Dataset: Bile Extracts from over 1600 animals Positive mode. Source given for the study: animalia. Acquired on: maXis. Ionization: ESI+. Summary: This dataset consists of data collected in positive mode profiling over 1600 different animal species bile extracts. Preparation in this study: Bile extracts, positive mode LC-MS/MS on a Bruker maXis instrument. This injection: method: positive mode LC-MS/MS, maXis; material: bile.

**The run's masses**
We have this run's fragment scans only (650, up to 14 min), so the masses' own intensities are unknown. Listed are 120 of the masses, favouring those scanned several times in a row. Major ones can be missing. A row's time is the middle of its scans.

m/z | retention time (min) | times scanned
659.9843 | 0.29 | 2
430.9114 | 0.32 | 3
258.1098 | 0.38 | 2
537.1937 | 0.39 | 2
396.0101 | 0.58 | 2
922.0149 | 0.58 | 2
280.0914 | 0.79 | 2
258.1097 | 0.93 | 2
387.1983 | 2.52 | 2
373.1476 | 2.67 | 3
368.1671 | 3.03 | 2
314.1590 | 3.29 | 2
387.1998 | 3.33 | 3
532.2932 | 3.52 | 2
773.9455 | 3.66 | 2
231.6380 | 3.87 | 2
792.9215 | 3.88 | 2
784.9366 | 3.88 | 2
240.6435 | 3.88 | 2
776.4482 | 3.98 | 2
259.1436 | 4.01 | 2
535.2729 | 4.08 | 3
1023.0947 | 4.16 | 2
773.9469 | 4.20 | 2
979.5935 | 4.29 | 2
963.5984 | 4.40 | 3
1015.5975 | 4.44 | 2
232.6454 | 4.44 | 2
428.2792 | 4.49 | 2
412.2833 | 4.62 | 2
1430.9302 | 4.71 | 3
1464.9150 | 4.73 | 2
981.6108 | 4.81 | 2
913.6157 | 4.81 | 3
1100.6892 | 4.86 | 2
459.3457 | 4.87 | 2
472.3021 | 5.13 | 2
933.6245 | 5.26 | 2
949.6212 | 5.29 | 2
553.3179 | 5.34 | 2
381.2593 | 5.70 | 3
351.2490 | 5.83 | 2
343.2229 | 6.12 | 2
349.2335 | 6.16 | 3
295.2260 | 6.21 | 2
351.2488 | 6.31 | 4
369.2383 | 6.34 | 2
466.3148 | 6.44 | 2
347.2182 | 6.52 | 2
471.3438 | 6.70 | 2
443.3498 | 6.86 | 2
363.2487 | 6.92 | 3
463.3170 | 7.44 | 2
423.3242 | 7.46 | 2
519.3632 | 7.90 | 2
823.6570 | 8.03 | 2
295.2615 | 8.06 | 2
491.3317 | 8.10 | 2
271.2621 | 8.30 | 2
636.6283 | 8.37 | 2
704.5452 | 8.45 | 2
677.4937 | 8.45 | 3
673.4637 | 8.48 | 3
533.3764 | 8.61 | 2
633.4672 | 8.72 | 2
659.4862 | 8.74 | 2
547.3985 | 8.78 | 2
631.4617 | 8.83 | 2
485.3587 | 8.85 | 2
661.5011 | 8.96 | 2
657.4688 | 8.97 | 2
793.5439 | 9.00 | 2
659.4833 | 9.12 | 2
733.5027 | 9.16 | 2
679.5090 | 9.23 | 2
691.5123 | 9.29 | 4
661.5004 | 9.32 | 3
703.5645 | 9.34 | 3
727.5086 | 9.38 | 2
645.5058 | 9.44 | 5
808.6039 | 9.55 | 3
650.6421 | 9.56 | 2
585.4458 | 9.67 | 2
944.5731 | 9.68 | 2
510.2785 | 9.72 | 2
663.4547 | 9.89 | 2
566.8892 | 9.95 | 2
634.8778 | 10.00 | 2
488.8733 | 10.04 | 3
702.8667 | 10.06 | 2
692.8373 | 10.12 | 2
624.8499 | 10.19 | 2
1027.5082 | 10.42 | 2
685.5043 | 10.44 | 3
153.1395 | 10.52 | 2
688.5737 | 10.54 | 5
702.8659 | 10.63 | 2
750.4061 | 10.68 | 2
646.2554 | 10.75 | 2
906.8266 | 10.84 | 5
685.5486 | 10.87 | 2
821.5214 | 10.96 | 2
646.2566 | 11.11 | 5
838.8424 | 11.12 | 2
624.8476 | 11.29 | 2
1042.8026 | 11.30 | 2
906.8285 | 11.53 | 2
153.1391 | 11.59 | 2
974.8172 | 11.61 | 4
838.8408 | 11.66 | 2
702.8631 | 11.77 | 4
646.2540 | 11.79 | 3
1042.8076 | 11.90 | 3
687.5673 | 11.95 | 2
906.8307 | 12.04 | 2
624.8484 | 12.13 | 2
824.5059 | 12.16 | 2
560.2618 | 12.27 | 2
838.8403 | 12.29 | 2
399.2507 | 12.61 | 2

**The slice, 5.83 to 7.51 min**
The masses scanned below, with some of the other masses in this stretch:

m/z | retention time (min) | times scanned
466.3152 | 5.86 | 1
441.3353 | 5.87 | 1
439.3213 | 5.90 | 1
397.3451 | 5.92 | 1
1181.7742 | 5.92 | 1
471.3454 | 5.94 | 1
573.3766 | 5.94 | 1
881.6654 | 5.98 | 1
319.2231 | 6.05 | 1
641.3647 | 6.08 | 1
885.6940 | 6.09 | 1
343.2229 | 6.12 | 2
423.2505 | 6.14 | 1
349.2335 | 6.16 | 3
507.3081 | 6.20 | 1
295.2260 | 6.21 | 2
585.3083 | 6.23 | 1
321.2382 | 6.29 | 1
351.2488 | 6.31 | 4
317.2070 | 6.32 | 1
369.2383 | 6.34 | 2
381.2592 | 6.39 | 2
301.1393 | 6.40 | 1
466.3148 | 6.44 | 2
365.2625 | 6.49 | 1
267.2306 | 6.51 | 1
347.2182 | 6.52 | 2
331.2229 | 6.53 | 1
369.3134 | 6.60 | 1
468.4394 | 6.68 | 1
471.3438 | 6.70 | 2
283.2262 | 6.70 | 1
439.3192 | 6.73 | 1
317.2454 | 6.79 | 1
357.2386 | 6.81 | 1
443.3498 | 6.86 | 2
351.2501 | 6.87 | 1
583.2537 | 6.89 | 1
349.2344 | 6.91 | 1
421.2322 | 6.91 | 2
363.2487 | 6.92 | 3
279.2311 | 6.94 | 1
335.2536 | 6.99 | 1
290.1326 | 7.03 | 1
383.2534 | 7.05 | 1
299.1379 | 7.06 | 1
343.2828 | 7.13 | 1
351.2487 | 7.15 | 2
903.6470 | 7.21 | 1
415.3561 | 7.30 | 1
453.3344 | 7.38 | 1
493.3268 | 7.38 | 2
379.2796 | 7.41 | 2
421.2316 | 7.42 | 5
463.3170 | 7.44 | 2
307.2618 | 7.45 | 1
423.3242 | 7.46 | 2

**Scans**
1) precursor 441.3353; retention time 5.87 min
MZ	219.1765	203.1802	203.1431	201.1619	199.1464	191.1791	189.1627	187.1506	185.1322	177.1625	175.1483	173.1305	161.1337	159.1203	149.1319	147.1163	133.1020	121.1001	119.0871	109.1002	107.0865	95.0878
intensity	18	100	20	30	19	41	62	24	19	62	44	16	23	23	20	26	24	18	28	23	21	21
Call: Assigned ions: 203.1802 C15H23+, 201.1619 C15H21+, 191.1791 C14H23+, 189.1627 C14H21+, 177.1625 C13H21+, 175.1483 C13H19+. The ion is C29H45O3+.

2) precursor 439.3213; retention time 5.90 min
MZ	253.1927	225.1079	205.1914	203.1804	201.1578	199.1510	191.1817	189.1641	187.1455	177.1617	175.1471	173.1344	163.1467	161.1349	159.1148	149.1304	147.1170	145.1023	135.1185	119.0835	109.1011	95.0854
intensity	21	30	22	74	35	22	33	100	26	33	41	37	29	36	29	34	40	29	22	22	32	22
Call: Best ion formula, uncertain: C29H43O3+. This ion alone may not settle the call. Much of the strong signal is not assigned to this ion.

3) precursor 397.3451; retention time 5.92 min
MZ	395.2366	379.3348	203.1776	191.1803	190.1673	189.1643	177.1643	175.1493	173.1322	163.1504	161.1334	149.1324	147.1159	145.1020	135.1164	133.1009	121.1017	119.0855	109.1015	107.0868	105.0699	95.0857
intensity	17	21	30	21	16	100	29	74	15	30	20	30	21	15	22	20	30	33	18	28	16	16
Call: The ion is C28H45O+.

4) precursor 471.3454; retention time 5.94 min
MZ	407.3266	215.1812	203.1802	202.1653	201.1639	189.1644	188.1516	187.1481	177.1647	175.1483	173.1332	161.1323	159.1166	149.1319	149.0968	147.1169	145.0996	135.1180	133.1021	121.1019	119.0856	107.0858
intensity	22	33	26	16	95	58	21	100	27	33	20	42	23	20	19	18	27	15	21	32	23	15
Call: Fragment formulas: 201.1639 C15H21+, 189.1644 C14H21+, 187.1481 C14H19+, 175.1483 C13H19+, 161.1323 C12H17+, 121.1019 C9H13+. The ion is C30H47O4+. Likely class: Prenol lipids.

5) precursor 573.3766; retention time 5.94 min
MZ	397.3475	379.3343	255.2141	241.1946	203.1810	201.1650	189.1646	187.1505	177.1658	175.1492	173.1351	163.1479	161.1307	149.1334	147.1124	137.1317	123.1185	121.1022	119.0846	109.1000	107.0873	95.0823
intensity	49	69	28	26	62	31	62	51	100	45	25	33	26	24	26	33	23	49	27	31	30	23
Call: Neutral losses: C6H8O6 to 397.3475. By mass alone: 163.1479 C12H19+, 149.1334 C11H17+, 121.1022 C9H13+.

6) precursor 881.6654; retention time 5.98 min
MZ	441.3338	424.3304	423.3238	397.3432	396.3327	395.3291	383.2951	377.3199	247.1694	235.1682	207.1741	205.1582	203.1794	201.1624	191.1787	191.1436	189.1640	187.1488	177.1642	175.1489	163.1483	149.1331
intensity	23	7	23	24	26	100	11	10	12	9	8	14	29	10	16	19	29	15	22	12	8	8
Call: Peaks explained: 395.3291 C28H43O+, 203.1794 C15H23+. Best ion formula, uncertain: C58H89O6+.
Possible structures for C29H44O3 [2M+H]+ (probability):
CC1C(=O)CCC2(C)C1CCC1(C)C2CC=C2C3CC(C)(C)CCC3(C(=O)O)CCC21C (0.21)
C=C1CCC2(C(=O)O)CCC3(C)C(=CCC4C5(C)CCC(O)C(C)C5CCC43C)C2C1C (0.05)
none of these (0.74)

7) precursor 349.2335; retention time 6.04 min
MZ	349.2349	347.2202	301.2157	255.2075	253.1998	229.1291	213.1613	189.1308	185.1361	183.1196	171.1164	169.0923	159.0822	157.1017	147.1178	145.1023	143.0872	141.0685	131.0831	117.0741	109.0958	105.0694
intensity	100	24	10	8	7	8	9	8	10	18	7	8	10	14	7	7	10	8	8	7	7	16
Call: By mass alone: 157.1017 C12H13+, 147.1178 C11H15+.

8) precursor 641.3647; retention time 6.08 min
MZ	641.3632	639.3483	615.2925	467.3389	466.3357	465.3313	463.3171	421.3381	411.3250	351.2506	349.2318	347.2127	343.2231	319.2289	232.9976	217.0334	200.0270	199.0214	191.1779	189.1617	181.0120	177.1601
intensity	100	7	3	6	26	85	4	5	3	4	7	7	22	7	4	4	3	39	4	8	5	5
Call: Neutral losses: C6H8O6 to 465.3313. Ion C35H54NaO9+, likely [M+Na]+ of C35H54O9; structure open.
Possible structures for C35H54O9 [M+Na]+ (probability):
CC1(C)CCC2C(=O)CC3(C)C(=CCC4C5(C)CCC(OC6OC(C(=O)O)C(O)C(O)C6O)C(C)(CO)C5CCC43C)C2C1 (0.20)
CC1(C)CCC2(O)C(=O)CC3(C)C(=CCC4C5(C)CCC(OC6OC(C(=O)O)C(O)C(O)C6O)C(C)(C)C5CCC43C)C2C1 (0.14)
none of these (0.66)

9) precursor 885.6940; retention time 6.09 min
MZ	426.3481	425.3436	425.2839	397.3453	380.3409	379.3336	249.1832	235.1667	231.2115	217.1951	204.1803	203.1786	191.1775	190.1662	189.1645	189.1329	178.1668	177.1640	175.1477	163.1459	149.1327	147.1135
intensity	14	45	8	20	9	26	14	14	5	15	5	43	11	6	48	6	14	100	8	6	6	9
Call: Assigned ions: 425.3436 C29H45O2+, 397.3453 C28H45O+, 379.3336 C28H43+, 203.1786 C15H23+, 189.1645 C14H21+, 177.1640 C13H21+. The ion is C58H93O6+.

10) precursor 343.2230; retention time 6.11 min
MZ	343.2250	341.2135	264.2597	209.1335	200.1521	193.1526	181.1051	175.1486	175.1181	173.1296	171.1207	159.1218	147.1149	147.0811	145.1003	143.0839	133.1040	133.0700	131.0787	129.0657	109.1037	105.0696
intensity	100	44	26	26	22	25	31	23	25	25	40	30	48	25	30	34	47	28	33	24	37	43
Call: Best ion formula, uncertain: C20H32NaO3+. A better scan would help confirm this. Much of the strong signal is not assigned to this ion.

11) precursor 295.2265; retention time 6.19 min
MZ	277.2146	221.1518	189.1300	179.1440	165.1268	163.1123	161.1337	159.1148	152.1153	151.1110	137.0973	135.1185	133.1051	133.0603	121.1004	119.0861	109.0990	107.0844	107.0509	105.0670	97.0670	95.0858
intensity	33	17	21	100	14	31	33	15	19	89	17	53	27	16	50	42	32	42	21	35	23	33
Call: Neutral losses: H2O to 277.2146. Ion C18H31O3+, likely [M+H]+ of C18H30O3; structure open.

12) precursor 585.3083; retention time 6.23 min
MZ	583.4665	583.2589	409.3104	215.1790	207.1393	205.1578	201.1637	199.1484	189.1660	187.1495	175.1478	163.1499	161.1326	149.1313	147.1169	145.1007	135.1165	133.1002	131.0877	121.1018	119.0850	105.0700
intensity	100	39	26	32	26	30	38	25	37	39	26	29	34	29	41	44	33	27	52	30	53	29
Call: By mass alone: 161.1326 C12H17+, 147.1169 C11H15+, 135.1165 C10H15+, 121.1018 C9H13+, 105.0700 C8H9+.

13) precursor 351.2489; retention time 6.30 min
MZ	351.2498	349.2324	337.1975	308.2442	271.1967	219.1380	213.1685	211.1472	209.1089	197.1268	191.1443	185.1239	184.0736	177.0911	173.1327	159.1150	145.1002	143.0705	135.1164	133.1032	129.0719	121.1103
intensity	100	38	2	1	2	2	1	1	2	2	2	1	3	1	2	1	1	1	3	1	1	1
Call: By mass alone: 173.1327 C13H17+, 135.1164 C10H15+.

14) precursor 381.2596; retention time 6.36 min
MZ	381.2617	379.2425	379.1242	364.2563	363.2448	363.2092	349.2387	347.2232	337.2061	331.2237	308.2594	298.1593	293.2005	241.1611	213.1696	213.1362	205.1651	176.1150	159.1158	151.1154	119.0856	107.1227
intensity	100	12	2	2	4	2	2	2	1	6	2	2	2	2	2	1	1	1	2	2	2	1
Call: By mass alone: 119.0856 C9H11+.

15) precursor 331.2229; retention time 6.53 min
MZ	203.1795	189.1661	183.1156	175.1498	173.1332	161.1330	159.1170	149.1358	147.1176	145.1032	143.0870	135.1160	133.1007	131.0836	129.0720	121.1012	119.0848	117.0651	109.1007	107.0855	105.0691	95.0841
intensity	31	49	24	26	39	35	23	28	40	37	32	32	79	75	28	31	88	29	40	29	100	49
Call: By mass alone: 173.1332 C13H17+, 161.1330 C12H17+, 147.1176 C11H15+, 121.1012 C9H13+, 117.0651 C4H9N2O2+.

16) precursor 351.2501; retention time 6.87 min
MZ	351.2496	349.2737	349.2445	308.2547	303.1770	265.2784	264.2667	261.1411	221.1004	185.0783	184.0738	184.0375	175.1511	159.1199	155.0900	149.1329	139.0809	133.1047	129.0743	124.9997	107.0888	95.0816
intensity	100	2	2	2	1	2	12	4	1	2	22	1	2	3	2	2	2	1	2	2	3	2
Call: By mass alone: 149.1329 C11H17+.

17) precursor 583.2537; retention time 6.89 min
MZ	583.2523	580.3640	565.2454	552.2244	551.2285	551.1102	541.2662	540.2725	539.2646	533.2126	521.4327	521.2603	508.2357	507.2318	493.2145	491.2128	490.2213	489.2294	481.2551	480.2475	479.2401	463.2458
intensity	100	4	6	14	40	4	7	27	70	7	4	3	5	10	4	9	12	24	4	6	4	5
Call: Neutral losses: CH4O to 551.2285, CO2 to 539.2646. Best ion formula, uncertain: C33H35N4O6+.

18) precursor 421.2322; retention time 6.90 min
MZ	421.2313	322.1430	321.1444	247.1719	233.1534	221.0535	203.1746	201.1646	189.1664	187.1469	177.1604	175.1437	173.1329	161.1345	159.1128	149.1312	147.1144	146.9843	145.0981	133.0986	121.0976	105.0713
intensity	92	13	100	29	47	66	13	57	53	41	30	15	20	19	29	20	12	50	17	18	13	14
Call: Best ion formula, uncertain: C22H33N2O6+.

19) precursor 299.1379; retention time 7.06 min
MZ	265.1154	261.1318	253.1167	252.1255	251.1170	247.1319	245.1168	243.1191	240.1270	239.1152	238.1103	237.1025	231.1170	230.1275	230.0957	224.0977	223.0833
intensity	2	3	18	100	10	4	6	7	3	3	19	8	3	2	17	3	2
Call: Formula candidates: C17H19N2O3+ 0.83. Top candidate: [M+H]+ of C17H18N2O3. If C17H19N2O3+: peaks explained: 251.1170 C16H15N2O+, 237.1025 C15H13N2O+.

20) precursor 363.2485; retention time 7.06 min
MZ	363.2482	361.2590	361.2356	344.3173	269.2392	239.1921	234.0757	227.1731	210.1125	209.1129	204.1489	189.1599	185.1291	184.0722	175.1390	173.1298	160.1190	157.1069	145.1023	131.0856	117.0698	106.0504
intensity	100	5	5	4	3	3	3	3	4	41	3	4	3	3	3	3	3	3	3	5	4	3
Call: Best ion formula, uncertain: C20H36NaO4+. A better scan would help confirm this.

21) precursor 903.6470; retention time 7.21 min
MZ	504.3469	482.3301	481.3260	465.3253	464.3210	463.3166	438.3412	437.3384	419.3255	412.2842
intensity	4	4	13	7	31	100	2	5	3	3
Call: Best ion formula, uncertain: C58H88NaO6+.

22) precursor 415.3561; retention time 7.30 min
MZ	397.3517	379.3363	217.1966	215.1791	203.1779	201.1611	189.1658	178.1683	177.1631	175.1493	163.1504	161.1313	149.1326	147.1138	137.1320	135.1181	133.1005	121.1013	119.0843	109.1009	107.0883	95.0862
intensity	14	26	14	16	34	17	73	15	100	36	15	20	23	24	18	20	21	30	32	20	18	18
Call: Neutral losses: 2 H2O to 379.3363. Best ion formula, uncertain: C28H47O2+. A better scan would help confirm this.
Possible structures for C28H46O2 [M+H]+ (probability):
Cholesterol Formate, CC(C)CCCC(C)C1CCC2C3CC=C4CC(OC=O)CCC4(C)C3CCC12C (0.15)
C=CC(C)(O)CCC(C)C1CCC2C3CC=C4CC(C)(O)CCC4(C)C3CCC12C (0.03)
none of these (0.82)

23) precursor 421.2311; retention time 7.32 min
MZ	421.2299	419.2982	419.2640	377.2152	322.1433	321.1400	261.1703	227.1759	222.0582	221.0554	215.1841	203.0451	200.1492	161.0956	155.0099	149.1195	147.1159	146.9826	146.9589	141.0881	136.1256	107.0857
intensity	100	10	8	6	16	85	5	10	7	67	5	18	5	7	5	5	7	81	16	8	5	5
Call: Ion C18H39NaO7P+, likely [M+Na]+ of C18H39O7P; structure open. Likely class: Organic phosphoric acids and derivatives.
Possible structures for C18H39O7P [M+Na]+ (probability):
Tri(butoxyethyl)phosphate, CCCCOCCOP(=O)(OCCOCCCC)OCCOCCCC (0.16)
none of these (0.84)

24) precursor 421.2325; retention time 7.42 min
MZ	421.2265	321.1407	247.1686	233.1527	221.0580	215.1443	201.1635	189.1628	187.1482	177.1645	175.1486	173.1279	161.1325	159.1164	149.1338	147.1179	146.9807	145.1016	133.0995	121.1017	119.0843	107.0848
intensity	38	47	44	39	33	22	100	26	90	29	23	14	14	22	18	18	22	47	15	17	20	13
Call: Likely Tri(butoxyethyl)phosphate, CCCCOCCOP(=O)(OCCOCCCC)OCCOCCCC (C18H39O7P, [M+Na]+). Likely class: Organic phosphoric acids and derivatives. A better scan would help confirm this.
Possible structures for C18H39O7P [M+Na]+ (probability):
Tri(butoxyethyl)phosphate, CCCCOCCOP(=O)(OCCOCCCC)OCCOCCCC (0.74)
tris[2-(2-methylpropoxy)ethyl] phosphate, CC(C)COCCOP(=O)(OCCOCC(C)C)OCCOCC(C)C (0.03)
tris(6-hydroxyhexyl) phosphate, O=P(OCCCCCCO)(OCCCCCCO)OCCCCCCO (0.03)
none of these (0.20)

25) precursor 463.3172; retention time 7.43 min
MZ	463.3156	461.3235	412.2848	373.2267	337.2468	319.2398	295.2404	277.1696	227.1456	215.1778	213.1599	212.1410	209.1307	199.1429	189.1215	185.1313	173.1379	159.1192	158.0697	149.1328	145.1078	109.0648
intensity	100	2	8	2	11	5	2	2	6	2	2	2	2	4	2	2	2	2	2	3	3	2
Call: The ion is C29H44NaO3+. This ion alone may not settle the call.

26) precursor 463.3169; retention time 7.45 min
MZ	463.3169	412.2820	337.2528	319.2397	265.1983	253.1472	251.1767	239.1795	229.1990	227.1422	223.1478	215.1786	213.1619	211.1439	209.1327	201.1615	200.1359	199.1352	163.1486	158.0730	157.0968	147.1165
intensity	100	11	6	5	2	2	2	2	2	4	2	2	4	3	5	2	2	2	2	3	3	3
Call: The ion is C29H44NaO3+. This ion alone may not settle the call.

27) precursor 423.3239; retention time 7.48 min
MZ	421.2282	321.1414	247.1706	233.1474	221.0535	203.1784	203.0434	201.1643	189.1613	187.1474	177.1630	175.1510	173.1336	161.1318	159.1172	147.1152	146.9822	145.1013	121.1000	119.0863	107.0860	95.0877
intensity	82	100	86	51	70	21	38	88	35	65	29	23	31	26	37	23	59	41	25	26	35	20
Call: The ion is C29H43O2+. Much of the strong signal is not assigned to this ion.

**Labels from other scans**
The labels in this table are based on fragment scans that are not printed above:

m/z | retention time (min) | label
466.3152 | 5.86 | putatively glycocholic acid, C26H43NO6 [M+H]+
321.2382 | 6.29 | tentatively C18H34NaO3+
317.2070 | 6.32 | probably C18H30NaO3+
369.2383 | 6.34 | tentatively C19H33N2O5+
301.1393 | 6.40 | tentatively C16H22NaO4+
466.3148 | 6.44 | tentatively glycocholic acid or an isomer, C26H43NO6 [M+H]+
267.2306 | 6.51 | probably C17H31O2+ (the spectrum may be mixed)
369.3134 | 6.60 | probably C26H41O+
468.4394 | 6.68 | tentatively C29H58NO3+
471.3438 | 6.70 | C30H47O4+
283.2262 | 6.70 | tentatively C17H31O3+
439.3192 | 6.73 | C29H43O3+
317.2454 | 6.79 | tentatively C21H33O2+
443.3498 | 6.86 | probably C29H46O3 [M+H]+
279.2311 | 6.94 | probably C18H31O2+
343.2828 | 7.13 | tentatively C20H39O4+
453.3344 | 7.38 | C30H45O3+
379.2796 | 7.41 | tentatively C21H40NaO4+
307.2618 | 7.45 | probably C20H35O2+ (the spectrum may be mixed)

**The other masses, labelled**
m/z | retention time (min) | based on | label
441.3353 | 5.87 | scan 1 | C29H45O3+
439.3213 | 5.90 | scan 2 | tentatively C29H43O3+ (the spectrum may be mixed)
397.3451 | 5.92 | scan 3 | C28H45O+
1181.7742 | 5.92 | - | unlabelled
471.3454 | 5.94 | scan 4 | C30H47O4+
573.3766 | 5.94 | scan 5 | unlabelled
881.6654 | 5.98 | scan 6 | tentatively C58H89O6+
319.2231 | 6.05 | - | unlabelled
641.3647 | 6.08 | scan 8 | probably C35H54O9 [M+Na]+
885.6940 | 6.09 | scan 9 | C58H93O6+
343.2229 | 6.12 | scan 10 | tentatively C20H32NaO3+ (the spectrum may be mixed)
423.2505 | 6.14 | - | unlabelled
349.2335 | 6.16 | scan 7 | unlabelled
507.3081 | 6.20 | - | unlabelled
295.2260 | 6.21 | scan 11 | probably C18H30O3 [M+H]+
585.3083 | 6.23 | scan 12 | unlabelled
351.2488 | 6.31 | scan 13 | unlabelled
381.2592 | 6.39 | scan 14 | unlabelled
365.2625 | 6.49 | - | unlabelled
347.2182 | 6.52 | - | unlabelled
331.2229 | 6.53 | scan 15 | unlabelled
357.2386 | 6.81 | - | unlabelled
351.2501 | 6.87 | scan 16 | unlabelled
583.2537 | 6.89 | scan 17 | tentatively C33H35N4O6+
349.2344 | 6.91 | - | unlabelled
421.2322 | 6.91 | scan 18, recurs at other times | tentatively C22H33N2O6+ (perhaps background, or a peak's tail)
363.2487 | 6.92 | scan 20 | tentatively C20H36NaO4+
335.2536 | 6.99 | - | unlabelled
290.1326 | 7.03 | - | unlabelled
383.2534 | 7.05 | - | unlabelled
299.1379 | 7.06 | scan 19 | unlabelled
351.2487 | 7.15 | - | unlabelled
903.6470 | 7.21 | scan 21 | tentatively C58H88NaO6+
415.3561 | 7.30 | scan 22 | tentatively C28H47O2+
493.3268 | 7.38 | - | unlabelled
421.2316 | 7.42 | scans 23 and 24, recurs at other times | likely Tri(butoxyethyl)phosphate, C18H39O7P [M+Na]+, usually a lab contaminant (perhaps background, or a peak's tail)
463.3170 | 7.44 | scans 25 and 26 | probably C29H44NaO3+
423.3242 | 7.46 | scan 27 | probably C29H43O2+ (the spectrum may be mixed)